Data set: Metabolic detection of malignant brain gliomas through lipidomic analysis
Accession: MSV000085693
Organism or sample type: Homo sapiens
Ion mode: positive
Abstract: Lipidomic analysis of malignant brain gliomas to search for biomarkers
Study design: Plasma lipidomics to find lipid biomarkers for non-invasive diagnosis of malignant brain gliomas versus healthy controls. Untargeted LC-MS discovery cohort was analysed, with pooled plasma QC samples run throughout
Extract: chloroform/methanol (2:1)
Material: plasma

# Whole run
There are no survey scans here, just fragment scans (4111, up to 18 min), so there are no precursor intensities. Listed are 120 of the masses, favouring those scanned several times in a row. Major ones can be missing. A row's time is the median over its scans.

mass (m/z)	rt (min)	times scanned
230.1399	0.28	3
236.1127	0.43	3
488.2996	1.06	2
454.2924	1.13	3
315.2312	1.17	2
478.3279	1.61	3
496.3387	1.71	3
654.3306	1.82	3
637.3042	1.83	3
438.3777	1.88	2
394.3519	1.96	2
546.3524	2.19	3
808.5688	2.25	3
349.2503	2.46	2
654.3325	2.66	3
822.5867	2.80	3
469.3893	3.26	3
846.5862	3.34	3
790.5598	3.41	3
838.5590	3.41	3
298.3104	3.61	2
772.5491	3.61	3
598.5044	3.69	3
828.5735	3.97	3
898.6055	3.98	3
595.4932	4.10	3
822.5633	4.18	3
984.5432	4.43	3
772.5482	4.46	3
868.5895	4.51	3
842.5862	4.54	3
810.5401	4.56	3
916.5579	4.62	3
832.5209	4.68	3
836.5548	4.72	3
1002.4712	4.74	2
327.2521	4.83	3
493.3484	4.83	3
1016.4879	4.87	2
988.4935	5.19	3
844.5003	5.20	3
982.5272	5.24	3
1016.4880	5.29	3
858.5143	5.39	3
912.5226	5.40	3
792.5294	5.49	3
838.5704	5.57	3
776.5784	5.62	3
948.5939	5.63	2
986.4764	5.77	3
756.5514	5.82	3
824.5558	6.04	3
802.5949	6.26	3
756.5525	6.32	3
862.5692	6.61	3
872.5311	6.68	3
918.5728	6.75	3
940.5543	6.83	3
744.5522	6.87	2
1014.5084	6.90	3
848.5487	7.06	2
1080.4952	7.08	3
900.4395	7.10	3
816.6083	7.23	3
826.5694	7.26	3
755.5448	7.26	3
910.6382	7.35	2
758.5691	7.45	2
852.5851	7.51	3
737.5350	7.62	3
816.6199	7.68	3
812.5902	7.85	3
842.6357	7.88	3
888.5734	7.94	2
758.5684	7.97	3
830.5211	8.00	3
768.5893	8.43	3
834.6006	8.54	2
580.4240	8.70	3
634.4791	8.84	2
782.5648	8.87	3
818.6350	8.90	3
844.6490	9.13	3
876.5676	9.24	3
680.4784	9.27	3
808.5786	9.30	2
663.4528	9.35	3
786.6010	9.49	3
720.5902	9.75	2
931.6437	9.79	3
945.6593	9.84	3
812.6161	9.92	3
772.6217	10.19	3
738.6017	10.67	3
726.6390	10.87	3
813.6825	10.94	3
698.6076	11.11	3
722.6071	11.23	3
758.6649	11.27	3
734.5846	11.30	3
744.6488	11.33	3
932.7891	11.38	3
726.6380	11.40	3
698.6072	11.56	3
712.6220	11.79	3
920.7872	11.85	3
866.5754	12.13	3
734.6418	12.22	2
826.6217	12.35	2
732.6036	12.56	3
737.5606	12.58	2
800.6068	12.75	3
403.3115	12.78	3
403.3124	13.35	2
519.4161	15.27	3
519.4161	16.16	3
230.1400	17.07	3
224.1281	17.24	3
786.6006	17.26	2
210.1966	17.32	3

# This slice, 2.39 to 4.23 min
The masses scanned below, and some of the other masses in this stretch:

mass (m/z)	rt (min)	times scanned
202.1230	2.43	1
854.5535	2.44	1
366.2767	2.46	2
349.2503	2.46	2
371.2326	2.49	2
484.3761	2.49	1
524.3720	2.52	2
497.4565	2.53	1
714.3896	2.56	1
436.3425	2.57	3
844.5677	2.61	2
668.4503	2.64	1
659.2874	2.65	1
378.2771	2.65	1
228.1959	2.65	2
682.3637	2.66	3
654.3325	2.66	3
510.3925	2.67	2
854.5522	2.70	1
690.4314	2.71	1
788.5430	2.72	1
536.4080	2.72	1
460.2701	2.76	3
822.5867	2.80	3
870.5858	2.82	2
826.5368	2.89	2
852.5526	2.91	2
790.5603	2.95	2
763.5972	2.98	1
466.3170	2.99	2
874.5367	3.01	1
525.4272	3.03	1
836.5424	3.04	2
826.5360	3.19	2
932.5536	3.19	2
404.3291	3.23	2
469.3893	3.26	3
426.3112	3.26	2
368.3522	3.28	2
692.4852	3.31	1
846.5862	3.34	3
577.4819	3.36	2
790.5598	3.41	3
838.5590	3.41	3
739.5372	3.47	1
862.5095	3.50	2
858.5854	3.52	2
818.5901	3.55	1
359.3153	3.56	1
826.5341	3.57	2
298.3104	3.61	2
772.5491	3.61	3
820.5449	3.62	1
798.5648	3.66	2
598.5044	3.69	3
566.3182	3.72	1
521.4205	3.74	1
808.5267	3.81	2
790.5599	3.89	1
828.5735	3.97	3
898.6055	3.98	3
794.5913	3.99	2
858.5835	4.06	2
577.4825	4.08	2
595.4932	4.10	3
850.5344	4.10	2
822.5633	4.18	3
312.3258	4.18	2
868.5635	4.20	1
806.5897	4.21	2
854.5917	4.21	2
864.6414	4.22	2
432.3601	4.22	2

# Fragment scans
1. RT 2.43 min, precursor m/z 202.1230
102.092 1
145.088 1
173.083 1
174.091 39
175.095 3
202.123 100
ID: Tentatively 6-ethoxy-2,4-dimethylquinoline, CCOc1ccc2nc(C)cc(C)c2c1 (C13H15NO, [M+H]+). (p = 0.67).
Chance of each structure for C13H15NO [M+H]+:
- 6-ethoxy-2,4-dimethylquinoline, CCOc1ccc2nc(C)cc(C)c2c1: 0.67
- not listed: 0.33

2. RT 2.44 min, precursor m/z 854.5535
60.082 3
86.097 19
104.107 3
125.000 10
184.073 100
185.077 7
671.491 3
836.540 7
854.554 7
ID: Assigned product ions: 836.540 C46H79NO10P+, 125.000 C2H6O4P+, 86.097 C5H12N+. A weak lead: PC 38:6;O3, C46H80NO11P, [M+H]+. (p = 0.63)

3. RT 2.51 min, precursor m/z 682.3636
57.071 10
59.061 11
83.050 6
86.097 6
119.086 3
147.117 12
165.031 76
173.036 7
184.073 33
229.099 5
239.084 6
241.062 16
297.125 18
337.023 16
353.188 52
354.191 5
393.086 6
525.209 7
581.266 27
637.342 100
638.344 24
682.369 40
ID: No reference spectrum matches. Formula: undetermined. Mass differences fit CH3NO to 637.342. By mass alone: 147.117 C11H15+, 86.097 C5H12N+, 59.061 C2H7N2+, 57.071 C4H9+.

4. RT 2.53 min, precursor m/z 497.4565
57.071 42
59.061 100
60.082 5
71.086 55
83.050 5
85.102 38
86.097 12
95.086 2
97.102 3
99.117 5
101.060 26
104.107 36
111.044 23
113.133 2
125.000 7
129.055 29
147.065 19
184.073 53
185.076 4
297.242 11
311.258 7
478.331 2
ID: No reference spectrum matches. Formula: undetermined. By mass alone: 104.107 C5H14NO+, 85.102 C6H13+, 71.086 C5H11+, 59.061 C2H7N2+, 57.071 C4H9+.

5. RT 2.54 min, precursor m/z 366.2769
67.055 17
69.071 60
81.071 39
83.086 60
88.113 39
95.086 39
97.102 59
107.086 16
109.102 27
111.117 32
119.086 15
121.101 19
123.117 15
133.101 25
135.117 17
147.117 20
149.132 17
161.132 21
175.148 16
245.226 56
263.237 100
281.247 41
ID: The ion is C19H41ClNO3+. Another ion of the same compound would help confirm this. (p = 0.92)

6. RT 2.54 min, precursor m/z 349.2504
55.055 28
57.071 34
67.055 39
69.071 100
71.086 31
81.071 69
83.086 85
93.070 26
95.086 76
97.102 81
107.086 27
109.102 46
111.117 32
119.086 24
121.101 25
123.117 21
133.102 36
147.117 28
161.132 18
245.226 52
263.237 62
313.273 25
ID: Ion C19H38ClO3+, likely [M+H]+ of C19H37ClO3; structure open. Another ion of the same compound would help confirm this. (p = 0.85)

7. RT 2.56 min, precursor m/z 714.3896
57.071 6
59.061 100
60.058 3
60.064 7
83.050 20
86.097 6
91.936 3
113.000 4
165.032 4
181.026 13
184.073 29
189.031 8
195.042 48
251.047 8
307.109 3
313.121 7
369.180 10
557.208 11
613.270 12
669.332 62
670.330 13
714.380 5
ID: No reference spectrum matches. Formula: undetermined. Mass differences fit C2H7N to 669.332. By mass alone: 86.097 C5H12N+, 59.061 C2H7N2+, 57.071 C4H9+.

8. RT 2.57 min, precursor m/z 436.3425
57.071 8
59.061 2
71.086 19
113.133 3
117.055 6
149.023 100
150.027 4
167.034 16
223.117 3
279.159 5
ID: Ion C26H46NO4+, likely [M+NH4]+ of C26H42O4; structure open. (p = 0.92).
Chance of each structure for C26H42O4 [M+NH4]+:
- Dinonyl phthalate, CCCCCCCCCOC(=O)c1ccccc1C(=O)OCCCCCCCCC: 0.11
- Octyl decyl phthalate, CCCCCCCCCCOC(=O)c1ccccc1C(=O)OCCCCCCCC: 0.05
- 1-O-heptyl 2-O-undecyl benzene-1,2-dicarboxylate, CCCCCCCCCCCOC(=O)c1ccccc1C(=O)OCCCCCCC: 0.04
- bis(2-ethylheptyl) benzene-1,2-dicarboxylate, CCCCCC(CC)COC(=O)c1ccccc1C(=O)OCC(CC)CCCCC: 0.03
- not listed: 0.77

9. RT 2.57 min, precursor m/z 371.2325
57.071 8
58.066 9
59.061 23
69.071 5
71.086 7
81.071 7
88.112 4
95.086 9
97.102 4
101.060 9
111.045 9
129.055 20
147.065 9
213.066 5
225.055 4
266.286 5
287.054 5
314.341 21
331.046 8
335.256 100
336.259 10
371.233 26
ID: Comes out with scan 6, and together they fit one molecule, C19H37ClO3, as [M+H]+ there and [M+Na]+ here. The ion is then C19H37ClNaO3+.
Chance of each structure for C19H37ClO3 [M+Na]+:
- methyl 9-chloro-10-hydroxyoctadecanoate, CCCCCCCCC(O)C(Cl)CCCCCCCC(=O)OC: 0.11
- methyl 10-chloro-9-hydroxyoctadecanoate, CCCCCCCCC(Cl)C(O)CCCCCCCC(=O)OC: 0.09
- (3-chloro-2-hydroxypropyl) hexadecanoate, CCCCCCCCCCCCCCCC(=O)OCC(O)CCl: 0.08
- methyl 11-chloro-12-hydroxyoctadecanoate, CCCCCCC(O)C(Cl)CCCCCCCCCC(=O)OC: 0.06
- methyl 12-chloro-11-hydroxyoctadecanoate, CCCCCCC(Cl)C(O)CCCCCCCCCC(=O)OC: 0.05
- not listed: 0.61

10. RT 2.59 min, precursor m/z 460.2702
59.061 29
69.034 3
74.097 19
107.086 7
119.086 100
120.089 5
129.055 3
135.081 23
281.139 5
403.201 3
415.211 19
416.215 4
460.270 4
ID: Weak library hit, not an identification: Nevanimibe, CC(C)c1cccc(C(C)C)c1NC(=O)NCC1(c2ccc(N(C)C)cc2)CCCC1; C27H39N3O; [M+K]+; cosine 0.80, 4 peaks. Candidate ion formulas, none certain: C27H34N5O2+ 0.18. By mass alone: 119.086 C9H11+, 107.086 C8H11+, 74.097 C4H12N+, 59.061 C2H7N2+.

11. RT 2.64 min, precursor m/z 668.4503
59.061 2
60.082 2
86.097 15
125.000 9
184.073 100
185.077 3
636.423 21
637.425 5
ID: Assigned ions: 636.423 C32H63NO9P+, 125.000 C2H6O4P+, 86.097 C5H12N+. Ion C33H67NO10P+, likely [M+H]+ of C33H66NO10P; structure open. (p = 0.87). Likely class: Glycerophospholipids.
Chance of each structure for C33H66NO10P [M+H]+:
- CCCCCCCCCCCCCCCCCC(=O)OCC(COP(=O)([O-])OCC[N+](C)(C)C)OC(=O)CCCC(OC)OC (in silico): 0.07
- not listed: 0.93

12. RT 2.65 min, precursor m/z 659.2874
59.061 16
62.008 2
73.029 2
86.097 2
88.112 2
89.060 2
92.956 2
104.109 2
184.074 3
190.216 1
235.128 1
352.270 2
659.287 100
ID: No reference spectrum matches. Formula: undetermined. By mass alone: 104.109 C5H14NO+, 89.060 C4H9O2+, 88.112 C5H14N+, 86.097 C5H12N+, 59.061 C2H7N2+.

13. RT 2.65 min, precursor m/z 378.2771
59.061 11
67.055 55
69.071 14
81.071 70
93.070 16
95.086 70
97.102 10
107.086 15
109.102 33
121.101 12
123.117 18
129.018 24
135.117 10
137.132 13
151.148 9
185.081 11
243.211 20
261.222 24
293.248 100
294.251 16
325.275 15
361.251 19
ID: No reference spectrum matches. Candidate ion formulas, none certain: C21H36N3O3+ 0.60. Top candidate: [M+H]+ of C21H35N3O3. Mass differences fit NH3 to 361.251. By mass alone: 123.117 C9H15+, 109.102 C8H13+, 95.086 C7H11+, 81.071 C6H9+, 67.055 C5H7+.

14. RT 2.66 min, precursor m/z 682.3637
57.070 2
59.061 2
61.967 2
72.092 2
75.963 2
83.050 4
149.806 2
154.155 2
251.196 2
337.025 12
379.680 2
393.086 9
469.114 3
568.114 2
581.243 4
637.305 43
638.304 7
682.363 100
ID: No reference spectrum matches. Formula: undetermined. Mass differences fit C2H7N to 637.305. By mass alone: 59.061 C2H7N2+, 57.070 C4H9+.

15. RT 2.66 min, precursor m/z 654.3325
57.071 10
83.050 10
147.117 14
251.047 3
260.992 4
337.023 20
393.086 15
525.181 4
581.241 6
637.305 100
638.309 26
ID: Fragment formulas: 637.305 C33H51O8P2+, 393.086 C15H23O8P2+. Tentatively CC(C)(C)c1ccc(OP2(=O)OCC3(CO2)COP(=O)(Oc2ccc(C(C)(C)C)cc2C(C)(C)C)OC3)c(C(C)(C)C)c1 (C33H50O8P2, [M+NH4]+). (p = 0.63).
Chance of each structure for C33H50O8P2 [M+NH4]+:
- CC(C)(C)c1ccc(OP2(=O)OCC3(CO2)COP(=O)(Oc2ccc(C(C)(C)C)cc2C(C)(C)C)OC3)c(C(C)(C)C)c1: 0.63
- not listed: 0.37

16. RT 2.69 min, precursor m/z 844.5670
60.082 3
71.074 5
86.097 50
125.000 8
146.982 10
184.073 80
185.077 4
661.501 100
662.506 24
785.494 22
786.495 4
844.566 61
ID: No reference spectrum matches. Formula: undetermined. Mass differences fit C3H9N to 785.494. By mass alone: 86.097 C5H12N+.

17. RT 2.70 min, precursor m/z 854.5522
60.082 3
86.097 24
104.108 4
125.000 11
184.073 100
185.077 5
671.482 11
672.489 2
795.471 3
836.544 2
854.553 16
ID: A weak lead: PC 38:6;O3, C46H80NO11P, [M+H]+. (p = 0.63)

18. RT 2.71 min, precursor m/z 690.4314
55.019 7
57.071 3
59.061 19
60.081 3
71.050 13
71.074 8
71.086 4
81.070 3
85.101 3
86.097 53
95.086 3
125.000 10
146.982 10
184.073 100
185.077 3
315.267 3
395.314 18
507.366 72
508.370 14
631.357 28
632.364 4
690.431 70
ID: Comes out with scan 11, and the two masses fit one molecule, C33H66NO10P, as [M+H]+ there and [M+Na]+ here. That would make the ion C33H66NNaO10P+.

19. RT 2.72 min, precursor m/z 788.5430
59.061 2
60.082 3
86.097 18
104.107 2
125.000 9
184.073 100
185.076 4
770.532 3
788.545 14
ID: Probably PS 36:2, C42H78NO10P, as [M+H]+. (p = 0.85)

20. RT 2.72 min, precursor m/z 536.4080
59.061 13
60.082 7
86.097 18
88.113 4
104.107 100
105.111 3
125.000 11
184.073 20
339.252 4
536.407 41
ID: Assigned product ions: 125.000 C2H6O4P+, 104.107 C5H14NO+, 86.097 C5H12N+, 60.082 C3H10N+. Probably LPC O-20:1, C28H58NO6P, as [M+H]+. (p = 0.86)

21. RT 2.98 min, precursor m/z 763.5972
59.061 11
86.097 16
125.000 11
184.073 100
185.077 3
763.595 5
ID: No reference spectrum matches. Formula: undetermined. By mass alone: 86.097 C5H12N+, 59.061 C2H7N2+.

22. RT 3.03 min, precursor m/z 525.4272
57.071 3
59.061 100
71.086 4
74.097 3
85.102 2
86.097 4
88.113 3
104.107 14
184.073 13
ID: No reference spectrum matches. Candidate ion formulas, none certain: C30H57N2O5+ 0.37. By mass alone: 104.107 C5H14NO+, 59.061 C2H7N2+.

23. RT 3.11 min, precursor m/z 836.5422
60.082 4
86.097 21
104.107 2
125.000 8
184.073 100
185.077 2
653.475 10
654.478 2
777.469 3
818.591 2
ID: Ion formula probably C44H80NNaO10P+. This scan alone may not settle the call. (p = 0.78)

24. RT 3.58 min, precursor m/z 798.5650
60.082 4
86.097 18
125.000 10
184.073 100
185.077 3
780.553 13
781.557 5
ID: Lipid PC 36:4;O (C44H80NO9P, [M+H]+); chains and positions are not fixed. (p = 0.93)

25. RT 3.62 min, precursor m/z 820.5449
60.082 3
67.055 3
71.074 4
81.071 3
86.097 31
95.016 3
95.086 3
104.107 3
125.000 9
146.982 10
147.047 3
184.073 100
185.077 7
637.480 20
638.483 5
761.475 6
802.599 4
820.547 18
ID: Comes out with scan 24, and the two masses fit one molecule, C44H80NO9P, as [M+H]+ there and [M+Na]+ here. That would make the ion C44H80NNaO9P+.

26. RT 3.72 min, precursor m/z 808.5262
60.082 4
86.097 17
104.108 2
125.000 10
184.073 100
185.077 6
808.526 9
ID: Ion formula probably C48H75NO7P+. Another ion of the same compound would help confirm this. (p = 0.50)

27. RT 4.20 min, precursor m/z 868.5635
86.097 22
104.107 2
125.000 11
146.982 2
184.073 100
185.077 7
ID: Ion formula probably C45H84NNaO11P+. Another ion of the same compound would help confirm this. (p = 0.54)

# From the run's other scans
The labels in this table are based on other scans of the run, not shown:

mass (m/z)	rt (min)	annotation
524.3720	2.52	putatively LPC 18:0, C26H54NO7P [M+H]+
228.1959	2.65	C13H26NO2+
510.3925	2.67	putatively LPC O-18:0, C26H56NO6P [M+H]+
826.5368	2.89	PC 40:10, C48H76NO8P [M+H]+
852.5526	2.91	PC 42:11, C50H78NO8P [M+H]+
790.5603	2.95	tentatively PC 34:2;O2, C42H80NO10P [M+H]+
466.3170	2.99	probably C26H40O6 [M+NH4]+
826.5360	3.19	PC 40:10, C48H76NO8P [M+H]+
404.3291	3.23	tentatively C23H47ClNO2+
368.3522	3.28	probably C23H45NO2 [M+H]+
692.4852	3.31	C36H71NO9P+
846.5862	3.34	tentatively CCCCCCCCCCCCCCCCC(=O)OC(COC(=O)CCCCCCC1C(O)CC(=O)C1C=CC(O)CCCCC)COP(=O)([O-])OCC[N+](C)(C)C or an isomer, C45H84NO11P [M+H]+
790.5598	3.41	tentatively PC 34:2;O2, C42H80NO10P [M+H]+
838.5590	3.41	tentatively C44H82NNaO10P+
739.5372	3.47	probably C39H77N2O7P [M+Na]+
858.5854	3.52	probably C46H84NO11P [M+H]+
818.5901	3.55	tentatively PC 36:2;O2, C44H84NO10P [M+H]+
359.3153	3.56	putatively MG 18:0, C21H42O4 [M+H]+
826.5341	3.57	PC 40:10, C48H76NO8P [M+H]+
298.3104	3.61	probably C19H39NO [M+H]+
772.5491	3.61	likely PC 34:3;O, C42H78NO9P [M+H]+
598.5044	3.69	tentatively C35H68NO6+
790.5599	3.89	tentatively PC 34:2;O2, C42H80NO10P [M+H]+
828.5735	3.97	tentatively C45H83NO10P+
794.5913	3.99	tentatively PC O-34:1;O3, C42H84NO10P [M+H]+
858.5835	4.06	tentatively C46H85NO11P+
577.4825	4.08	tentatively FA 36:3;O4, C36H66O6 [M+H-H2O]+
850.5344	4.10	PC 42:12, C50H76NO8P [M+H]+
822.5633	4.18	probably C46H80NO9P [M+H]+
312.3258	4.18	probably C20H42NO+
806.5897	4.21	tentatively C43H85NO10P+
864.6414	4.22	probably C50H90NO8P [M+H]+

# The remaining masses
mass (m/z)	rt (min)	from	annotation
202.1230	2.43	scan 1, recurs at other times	tentatively 6-ethoxy-2,4-dimethylquinoline, C13H15NO [M+H]+ (perhaps background, or a peak's tail)
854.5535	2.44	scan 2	tentatively PC 38:6;O3, C46H80NO11P [M+H]+
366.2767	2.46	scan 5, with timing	probably [M+NH4]+ of the molecule that gives 349.2503 (C19H37ClO3)
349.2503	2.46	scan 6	probably C19H37ClO3 [M+H]+
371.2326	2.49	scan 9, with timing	probably [M+Na]+ of the molecule that gives 349.2503 (C19H37ClO3)
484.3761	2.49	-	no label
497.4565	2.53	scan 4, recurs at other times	no label (perhaps background, or a peak's tail)
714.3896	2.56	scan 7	no label
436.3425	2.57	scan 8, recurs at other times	probably C26H42O4 [M+NH4]+ (perhaps background, or a peak's tail)
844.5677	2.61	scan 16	no label
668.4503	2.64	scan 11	probably C33H66NO10P [M+H]+
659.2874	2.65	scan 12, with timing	probably [M+Na]+ of the molecule that gives 654.3325 (C33H50O8P2), usually a lab contaminant
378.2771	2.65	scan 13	no label
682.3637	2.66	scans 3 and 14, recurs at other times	no label (perhaps background, or a peak's tail)
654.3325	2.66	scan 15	tentatively CC(C)(C)c1ccc(OP2(=O)OCC3(CO2)COP(=O)(Oc2ccc(C(C)(C)C)cc2C(C)(C)C)OC3)c(C(C)(C)C)c1, C33H50O8P2 [M+NH4]+, usually a lab contaminant
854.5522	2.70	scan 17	tentatively PC 38:6;O3, C46H80NO11P [M+H]+
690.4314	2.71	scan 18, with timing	probably [M+Na]+ of the molecule that gives 668.4503 (C33H66NO10P)
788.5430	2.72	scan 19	likely PS 36:2, C42H78NO10P [M+H]+
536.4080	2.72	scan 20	likely LPC O-20:1, C28H58NO6P [M+H]+
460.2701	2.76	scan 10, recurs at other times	no label (perhaps background, or a peak's tail)
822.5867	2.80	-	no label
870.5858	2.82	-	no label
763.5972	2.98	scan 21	no label
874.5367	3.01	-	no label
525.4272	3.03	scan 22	no label
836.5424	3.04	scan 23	tentatively C44H80NNaO10P+
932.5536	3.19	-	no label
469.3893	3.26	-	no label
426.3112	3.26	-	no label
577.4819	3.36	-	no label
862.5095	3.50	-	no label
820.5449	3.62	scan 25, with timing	probably [M+Na]+ of the molecule that gives 798.5648 (PC 36:4;O)
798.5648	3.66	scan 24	PC 36:4;O, C44H80NO9P [M+H]+
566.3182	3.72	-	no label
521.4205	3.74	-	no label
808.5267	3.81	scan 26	tentatively C48H75NO7P+
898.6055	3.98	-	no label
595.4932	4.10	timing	probably [M+H]+ of the molecule that gives 577.4825 (tentatively FA 36:3;O4)
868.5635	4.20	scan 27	tentatively C45H84NNaO11P+
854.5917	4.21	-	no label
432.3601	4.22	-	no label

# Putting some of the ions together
- At 2.46 min, 3 masses probably come from one molecule, C19H37ClO3: 349.2503 [M+H]+, 371.2326 [M+Na]+ and 366.2767 [M+NH4]+.
- At 2.64 min, 2 masses probably come from one molecule, C33H66NO10P: 668.4503 [M+H]+ and 690.4314 [M+Na]+.
- At 2.66 min, 2 masses probably come from one molecule, tentatively CC(C)(C)c1ccc(OP2(=O)OCC3(CO2)COP(=O)(Oc2ccc(C(C)(C)C)cc2C(C)(C)C)OC3)c(C(C)(C)C)c1 (C33H50O8P2), usually a lab contaminant: 654.3325 [M+NH4]+ and 659.2874 [M+Na]+.
- At 3.66 min, 2 masses probably come from one molecule, PC 36:4;O (C44H80NO9P): 798.5648 [M+H]+ and 820.5449 [M+Na]+.
- At 4.08 min, 2 masses probably come from one molecule, tentatively FA 36:3;O4 (C36H66O6): 577.4825 [M+H-H2O]+ and 595.4932 [M+H]+.